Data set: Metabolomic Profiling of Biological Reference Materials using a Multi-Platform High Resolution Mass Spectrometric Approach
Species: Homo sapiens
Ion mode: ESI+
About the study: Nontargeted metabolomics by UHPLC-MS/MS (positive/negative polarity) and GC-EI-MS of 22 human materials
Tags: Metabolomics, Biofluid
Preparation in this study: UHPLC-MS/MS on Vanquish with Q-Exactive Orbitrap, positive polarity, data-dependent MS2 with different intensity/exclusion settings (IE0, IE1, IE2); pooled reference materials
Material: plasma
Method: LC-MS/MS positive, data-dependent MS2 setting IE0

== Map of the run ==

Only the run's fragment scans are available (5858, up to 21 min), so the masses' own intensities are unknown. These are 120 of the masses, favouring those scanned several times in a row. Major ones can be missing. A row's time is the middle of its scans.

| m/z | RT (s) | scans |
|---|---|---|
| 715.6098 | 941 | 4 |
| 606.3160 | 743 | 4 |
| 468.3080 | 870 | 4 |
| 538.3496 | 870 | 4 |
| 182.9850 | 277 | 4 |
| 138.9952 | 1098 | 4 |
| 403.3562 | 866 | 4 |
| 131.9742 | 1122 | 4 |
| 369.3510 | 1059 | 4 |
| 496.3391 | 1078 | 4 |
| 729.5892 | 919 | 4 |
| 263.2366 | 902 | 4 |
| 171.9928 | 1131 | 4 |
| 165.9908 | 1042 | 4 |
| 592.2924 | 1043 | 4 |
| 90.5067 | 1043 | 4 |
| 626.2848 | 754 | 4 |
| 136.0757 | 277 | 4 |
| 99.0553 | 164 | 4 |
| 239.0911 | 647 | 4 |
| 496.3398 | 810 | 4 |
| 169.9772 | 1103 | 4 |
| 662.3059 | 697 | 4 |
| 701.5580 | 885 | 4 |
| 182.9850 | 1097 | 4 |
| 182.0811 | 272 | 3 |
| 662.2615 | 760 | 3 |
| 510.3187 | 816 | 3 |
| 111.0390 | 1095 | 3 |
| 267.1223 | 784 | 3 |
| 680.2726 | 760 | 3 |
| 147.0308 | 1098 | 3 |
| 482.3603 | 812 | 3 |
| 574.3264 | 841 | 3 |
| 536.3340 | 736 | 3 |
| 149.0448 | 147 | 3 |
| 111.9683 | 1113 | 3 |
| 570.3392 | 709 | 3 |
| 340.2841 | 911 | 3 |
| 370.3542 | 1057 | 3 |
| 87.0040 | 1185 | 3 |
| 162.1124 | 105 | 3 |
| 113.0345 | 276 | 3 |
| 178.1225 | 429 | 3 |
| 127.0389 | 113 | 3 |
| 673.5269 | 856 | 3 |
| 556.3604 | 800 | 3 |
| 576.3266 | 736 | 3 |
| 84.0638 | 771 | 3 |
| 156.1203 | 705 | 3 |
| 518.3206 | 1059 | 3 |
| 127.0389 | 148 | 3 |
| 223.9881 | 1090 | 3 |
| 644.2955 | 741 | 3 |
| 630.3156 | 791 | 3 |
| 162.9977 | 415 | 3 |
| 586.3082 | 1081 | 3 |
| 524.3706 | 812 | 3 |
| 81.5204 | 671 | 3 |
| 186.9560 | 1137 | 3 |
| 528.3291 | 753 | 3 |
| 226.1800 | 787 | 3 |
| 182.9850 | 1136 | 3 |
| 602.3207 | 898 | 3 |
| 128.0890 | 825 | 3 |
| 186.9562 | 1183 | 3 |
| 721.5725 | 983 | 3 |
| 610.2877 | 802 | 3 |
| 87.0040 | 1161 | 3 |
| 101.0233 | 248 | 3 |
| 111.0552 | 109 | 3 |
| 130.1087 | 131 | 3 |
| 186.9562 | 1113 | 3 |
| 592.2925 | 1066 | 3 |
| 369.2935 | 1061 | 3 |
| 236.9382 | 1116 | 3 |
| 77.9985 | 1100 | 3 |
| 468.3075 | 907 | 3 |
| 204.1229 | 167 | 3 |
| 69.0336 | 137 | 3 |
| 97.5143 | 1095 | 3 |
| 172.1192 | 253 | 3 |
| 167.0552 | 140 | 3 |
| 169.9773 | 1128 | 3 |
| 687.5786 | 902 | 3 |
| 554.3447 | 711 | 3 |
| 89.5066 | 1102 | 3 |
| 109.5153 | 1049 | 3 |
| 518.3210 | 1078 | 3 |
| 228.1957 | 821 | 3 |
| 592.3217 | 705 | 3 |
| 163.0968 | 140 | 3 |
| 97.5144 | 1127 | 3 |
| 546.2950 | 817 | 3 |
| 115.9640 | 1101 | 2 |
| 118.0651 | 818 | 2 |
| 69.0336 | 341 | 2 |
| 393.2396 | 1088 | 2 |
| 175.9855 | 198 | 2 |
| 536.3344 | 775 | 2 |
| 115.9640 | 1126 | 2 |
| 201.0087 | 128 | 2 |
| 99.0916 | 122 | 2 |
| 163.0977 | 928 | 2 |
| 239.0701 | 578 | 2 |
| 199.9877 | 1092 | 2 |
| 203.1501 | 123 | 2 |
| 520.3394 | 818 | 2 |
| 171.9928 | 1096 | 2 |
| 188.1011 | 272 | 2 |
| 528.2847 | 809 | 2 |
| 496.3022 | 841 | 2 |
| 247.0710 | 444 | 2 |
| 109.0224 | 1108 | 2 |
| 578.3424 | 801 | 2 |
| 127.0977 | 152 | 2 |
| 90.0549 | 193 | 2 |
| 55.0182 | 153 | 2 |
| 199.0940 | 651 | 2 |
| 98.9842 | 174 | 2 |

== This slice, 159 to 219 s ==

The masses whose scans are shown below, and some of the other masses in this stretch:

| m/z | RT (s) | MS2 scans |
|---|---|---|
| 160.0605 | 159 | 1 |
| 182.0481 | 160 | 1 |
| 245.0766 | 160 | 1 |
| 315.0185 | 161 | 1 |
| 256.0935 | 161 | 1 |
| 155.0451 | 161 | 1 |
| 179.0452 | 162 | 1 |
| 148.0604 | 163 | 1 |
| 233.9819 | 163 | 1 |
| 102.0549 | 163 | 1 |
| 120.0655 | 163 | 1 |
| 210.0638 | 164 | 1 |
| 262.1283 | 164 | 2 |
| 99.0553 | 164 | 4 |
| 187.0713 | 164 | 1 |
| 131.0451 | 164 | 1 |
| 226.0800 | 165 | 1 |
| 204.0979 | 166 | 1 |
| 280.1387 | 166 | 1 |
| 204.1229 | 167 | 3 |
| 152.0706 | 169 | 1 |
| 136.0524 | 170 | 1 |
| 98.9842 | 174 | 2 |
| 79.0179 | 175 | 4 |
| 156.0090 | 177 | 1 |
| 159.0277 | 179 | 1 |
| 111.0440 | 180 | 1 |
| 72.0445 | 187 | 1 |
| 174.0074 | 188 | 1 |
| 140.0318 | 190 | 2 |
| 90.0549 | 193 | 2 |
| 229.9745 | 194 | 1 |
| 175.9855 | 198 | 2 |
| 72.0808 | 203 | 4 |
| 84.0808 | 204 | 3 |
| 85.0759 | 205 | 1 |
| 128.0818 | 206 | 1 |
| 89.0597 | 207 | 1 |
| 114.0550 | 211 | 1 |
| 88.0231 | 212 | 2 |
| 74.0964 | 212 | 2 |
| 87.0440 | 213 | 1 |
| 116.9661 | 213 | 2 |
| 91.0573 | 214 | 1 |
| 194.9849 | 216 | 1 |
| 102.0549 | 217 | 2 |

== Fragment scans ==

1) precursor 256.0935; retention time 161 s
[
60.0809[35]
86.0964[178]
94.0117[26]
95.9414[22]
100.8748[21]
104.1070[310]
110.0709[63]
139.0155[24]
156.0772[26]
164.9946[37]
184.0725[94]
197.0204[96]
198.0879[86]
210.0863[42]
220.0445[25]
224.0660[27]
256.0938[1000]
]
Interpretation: Ion formula probably C8H19NO6P+.
Annotated peaks: 256.0938: C8H19NO6P+ precursor | 197.0204: C5H10O6P+ (loss of C3H9N) | 184.0725: C5H15NO4P+ (loss of C3H4O2) | 139.0155: C3H8O4P+ | 104.1070: C5H14NO+ | 86.0964: C5H12N+ | 60.0809: C3H10N+

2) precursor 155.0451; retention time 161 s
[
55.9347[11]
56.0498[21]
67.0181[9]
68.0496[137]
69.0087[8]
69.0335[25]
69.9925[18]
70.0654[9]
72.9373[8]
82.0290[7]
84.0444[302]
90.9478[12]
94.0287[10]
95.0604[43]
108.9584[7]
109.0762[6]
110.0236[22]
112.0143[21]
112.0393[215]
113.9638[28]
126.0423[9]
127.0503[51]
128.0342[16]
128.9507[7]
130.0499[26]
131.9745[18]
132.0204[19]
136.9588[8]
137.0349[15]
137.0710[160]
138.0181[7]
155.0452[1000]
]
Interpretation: Likely formula C6H6N2O3 ([M+H]+, ion C6H7N2O3+).
Possible structures for C6H6N2O3 [M+H]+ (probability): 2-(2,4-dioxo-1H-pyrimidin-5-yl)acetaldehyde, O=CCc1c[nH]c(=O)[nH]c1=O (0.11) | something else (0.89)
Annotated peaks: 155.0452: C6H7N2O3+ precursor | 137.0349: C6H5N2O2+ (loss of H2O) | 128.0342: C5H6NO3+ (loss of HCN) | 127.0503: C5H7N2O2+ (loss of CO) | 112.0393: C5H6NO2+ (loss of HNCO) | 110.0236: C5H4NO2+ (loss of CH3NO) | 84.0444: C4H6NO+ (loss of C2HNO2) | 69.9925: C2NO2+ (loss of C4H7NO) | 69.0335: C4H5O+ (loss of C2H2N2O2) | 68.0496: C4H6N+ (loss of C2HNO3) | 56.0498: C3H6N+ (loss of C3HNO3)

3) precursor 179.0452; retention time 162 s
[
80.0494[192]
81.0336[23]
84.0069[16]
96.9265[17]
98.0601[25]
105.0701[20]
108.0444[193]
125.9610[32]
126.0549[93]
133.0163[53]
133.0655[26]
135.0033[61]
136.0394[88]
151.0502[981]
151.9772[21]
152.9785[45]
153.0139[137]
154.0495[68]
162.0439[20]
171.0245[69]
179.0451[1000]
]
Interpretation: The ion is C8H7N2O3+.
Possible structures (probability): 4-(2,4-dioxo-1H-pyrimidin-5-yl)but-3-enoic acid, O=C(O)CC=Cc1c[nH]c(=O)[nH]c1=O as [M+H-H2O]+ (0.15) | 3-(2,4-dioxo-1H-pyrimidin-5-yl)-2-methylprop-2-enoic acid, CC(=Cc1c[nH]c(=O)[nH]c1=O)C(=O)O as [M+H-H2O]+ (0.04) | 5-(2-furanylmethylidene)imidazolidine-2,4-dione, O=C1NC(=O)C(=Cc2ccco2)N1 as [M+H]+ (0.03) | something else (0.78)
Annotated peaks: 179.0451: C8H7N2O3+ precursor | 151.0502: C7H7N2O2+ (loss of CO) | 136.0394: C7H6NO2+ (loss of HNCO) | 108.0444: C6H6NO+ (loss of C2HNO2) | 80.0494: C5H6N+ (loss of C3HNO3)

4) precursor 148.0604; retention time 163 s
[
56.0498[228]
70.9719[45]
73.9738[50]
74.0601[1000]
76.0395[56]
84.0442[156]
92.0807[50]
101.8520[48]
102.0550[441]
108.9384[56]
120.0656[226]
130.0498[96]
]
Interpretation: Likely formula C5H9NO4 ([M+H]+, ion C5H10NO4+). Likely class: Carboxylic acids and derivatives.
Possible structures for C5H9NO4 [M+H]+ (probability): 2-formamido-3-hydroxybutanoic acid, CC(O)C(NC=O)C(=O)O (0.38) | something else (0.62)
Annotated peaks: 130.0498: C5H8NO3+ (loss of H2O) | 120.0656: C4H10NO3+ (loss of CO) | 102.0550: C4H8NO2+ (loss of CH2O2) | 84.0442: C4H6NO+ (loss of CH2O2 + H2O) | 76.0395: C2H6NO2+ (loss of C3H4O2) | 74.0601: C3H8NO+ (loss of C2H2O3) | 56.0498: C3H6N+ (loss of C2H4O4)

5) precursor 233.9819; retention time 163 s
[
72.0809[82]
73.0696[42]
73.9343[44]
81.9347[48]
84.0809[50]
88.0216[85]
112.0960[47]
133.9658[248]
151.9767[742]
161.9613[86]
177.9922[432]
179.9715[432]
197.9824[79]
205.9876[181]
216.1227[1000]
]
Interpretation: Likely metal adduct ion.

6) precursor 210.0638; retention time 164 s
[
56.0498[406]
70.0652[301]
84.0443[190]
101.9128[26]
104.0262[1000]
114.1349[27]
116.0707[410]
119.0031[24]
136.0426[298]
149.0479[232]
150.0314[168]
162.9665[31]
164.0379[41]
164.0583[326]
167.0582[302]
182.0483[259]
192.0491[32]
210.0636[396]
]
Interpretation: Ion formula probably C7H13KN3O2+. Another ion of the same compound would help confirm this.
Annotated peaks: 210.0636: C7H13KN3O2+ precursor | 167.0582: C6H12KN2O+ (loss of HNCO) | 164.0583: C6H11KN3+ (loss of CH2O2) | 150.0314: C6H9KNO+ (loss of CH4N2O) | 149.0479: C6H10KN2+ (loss of CH3NO2) | 116.0707: C5H10NO2+ (loss of C2H3KN2) | 84.0443: C4H6NO+ | 70.0652: C4H8N+ | 56.0498: C3H6N+

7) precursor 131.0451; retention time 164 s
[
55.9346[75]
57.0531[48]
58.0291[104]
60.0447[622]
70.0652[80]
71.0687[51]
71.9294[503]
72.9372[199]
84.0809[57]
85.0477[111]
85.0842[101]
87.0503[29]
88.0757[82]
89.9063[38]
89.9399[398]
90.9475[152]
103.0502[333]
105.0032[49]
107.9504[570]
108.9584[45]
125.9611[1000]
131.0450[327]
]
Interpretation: Ion formula probably C4H7N2O3+. Another ion of the same compound would help confirm this.

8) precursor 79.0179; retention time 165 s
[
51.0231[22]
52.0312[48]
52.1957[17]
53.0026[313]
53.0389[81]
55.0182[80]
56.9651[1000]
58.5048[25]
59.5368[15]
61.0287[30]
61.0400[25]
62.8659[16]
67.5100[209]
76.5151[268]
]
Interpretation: The ion is C5H3O+. Another ion of the same compound would help confirm this. Some main peaks are unassigned, so the spectrum may be mixed.

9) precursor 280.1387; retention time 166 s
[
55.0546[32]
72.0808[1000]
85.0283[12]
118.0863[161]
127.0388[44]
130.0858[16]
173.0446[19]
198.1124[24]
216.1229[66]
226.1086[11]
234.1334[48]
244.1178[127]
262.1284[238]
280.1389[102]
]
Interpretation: Likely formula C11H21NO7 ([M+H]+, ion C11H22NO7+).
Possible structures for C11H21NO7 [M+H]+ (probability): CC(C)C(N)C(=O)OCC(O)C(O)C(O)C(O)C=O (0.25) | CC(C)C(N)C(=O)OCC1OC(O)C(O)C(O)C1O (0.14) | CC(C)C(N)C(=O)OC(C=O)C(O)C(O)C(O)CO (0.05) | CC(C)C(N)C(=O)OC1C(O)C(O)OC(CO)C1O (0.04) | CC(C)C(N)C(=O)OC1C(O)OC(CO)C(O)C1O (0.04) | something else (0.48)
Annotated peaks: 280.1389: C11H22NO7+ precursor | 262.1284: C11H20NO6+ (loss of H2O) | 244.1178: C11H18NO5+ (loss of 2 H2O) | 234.1334: C10H20NO5+ (loss of CH2O2) | 216.1229: C10H18NO4+ (loss of CH2O2 + H2O) | 127.0388: C6H7O3+ | 118.0863: C5H12NO2+ | 72.0808: C4H10N+

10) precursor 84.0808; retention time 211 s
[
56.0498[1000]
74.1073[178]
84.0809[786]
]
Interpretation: Likely formula C5H9N ([M+H]+, ion C5H10N+). This scan alone may not settle the call.
Possible structures for C5H9N [M+H]+ (probability): Pentanenitrile, CCCCC#N (0.31) | 2-Methylbutyronitrile, CCC(C)C#N (0.05) | 1-methyl-1-azaspiro[2.2]pentane, CN1CC12CC2 (0.03) | something else (0.61)
Annotated peaks: 84.0809: C5H10N+ precursor | 56.0498: C3H6N+ (loss of C2H4)

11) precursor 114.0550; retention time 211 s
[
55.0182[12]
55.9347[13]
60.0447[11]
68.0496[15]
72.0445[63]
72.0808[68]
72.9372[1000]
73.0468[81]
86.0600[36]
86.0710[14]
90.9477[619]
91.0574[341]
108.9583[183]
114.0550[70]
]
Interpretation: The ion is C5H8NO2+. Possibly formed in the source. Some main peaks are unassigned, so the spectrum may be mixed.

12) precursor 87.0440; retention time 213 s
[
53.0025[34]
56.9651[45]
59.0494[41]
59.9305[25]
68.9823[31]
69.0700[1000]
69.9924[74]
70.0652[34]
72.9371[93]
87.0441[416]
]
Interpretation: Likely formula C4H6O2 ([M+H]+, ion C4H7O2+).

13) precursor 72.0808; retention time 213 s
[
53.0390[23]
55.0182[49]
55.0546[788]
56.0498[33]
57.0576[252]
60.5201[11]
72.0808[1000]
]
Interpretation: The ion is C4H10N+.
Annotated peaks: 72.0808: C4H10N+ precursor | 56.0498: C3H6N+ (loss of CH4) | 55.0546: C4H7+ (loss of NH3)

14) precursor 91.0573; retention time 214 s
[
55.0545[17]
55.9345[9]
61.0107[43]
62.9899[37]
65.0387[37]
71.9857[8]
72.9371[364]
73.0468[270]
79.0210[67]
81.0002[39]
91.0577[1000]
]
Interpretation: Neutral losses: H2O to 73.0468. Formula: undetermined. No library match.

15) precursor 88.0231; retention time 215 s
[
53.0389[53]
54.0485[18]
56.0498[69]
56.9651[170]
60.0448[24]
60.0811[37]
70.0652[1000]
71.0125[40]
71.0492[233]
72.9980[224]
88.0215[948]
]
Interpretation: By mass alone: 56.0498 C3H6N+. Formula: undetermined. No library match.

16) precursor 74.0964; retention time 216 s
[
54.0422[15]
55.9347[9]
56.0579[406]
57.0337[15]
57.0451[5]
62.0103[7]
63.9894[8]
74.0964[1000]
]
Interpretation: The ion is C4H12N+.

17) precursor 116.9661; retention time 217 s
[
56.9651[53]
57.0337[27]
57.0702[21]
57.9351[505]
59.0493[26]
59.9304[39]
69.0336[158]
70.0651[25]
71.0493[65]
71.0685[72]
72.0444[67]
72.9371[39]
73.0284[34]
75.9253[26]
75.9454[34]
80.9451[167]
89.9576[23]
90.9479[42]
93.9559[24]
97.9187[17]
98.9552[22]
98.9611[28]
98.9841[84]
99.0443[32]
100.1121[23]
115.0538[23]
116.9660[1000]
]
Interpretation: Likely inorganic or metal-containing ion.

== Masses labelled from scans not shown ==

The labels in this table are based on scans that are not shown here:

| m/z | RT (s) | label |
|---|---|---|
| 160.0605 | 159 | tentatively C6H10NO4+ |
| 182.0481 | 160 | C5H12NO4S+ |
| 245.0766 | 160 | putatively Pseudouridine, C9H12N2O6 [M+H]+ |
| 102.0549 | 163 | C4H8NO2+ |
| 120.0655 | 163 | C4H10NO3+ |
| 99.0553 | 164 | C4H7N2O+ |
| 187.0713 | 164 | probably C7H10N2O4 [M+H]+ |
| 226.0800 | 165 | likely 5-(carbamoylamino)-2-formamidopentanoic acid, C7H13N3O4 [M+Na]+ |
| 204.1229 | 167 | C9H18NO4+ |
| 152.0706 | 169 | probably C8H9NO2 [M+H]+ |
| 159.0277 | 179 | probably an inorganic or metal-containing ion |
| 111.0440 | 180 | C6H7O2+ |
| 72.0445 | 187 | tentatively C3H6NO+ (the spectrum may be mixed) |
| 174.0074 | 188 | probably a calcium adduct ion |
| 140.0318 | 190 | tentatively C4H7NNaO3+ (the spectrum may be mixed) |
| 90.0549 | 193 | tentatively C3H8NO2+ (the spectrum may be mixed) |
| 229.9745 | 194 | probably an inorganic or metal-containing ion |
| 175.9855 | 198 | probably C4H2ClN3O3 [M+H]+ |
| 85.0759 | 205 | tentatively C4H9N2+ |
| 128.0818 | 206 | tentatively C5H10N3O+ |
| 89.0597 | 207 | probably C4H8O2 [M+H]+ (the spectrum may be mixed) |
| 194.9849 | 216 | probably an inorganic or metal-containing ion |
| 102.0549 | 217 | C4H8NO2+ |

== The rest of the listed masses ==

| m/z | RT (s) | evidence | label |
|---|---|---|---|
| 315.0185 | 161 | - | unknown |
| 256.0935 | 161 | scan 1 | tentatively C8H19NO6P+ |
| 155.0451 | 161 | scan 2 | probably C6H6N2O3 [M+H]+ |
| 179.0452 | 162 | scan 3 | C8H7N2O3+ |
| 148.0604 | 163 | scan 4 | probably C5H9NO4 [M+H]+ |
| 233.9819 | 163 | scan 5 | probably a metal adduct ion |
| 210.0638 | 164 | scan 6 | tentatively C7H13KN3O2+ |
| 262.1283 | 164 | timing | probably [M+H-H2O]+ of the molecule that gives 280.1387 (C11H21NO7) |
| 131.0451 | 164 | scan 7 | tentatively C4H7N2O3+ |
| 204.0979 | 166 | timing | probably [M+H]+ of the molecule that gives 226.0800 (likely 5-(carbamoylamino)-2-formamidopentanoic acid) |
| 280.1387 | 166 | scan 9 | probably C11H21NO7 [M+H]+ |
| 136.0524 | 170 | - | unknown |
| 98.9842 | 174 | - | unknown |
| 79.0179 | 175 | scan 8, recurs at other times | probably C5H3O+ (the spectrum may be mixed) (perhaps background, or a peak's tail) |
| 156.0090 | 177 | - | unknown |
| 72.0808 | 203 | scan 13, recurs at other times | C4H10N+ (perhaps background, or a peak's tail) |
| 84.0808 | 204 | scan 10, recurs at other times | probably C5H9N [M+H]+ (perhaps background, or a peak's tail) |
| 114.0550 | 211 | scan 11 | probably C5H8NO2+ (the spectrum may be mixed) |
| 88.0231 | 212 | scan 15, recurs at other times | unknown (perhaps background, or a peak's tail) |
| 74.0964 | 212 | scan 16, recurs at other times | probably C4H12N+ (perhaps background, or a peak's tail) |
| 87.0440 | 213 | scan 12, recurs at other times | probably C4H6O2 [M+H]+ (perhaps background, or a peak's tail) |
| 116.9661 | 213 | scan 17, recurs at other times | probably an inorganic or metal-containing ion (perhaps background, or a peak's tail) |
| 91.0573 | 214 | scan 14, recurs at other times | unknown (perhaps background, or a peak's tail) |

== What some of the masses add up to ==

- At 165 s, 2 masses probably come from one molecule, likely 5-(carbamoylamino)-2-formamidopentanoic acid (C7H13N3O4): 226.0800 [M+Na]+ and 204.0979 [M+H]+.
- At 166 s, 2 masses probably come from one molecule, C11H21NO7: 280.1387 [M+H]+ and 262.1283 [M+H-H2O]+.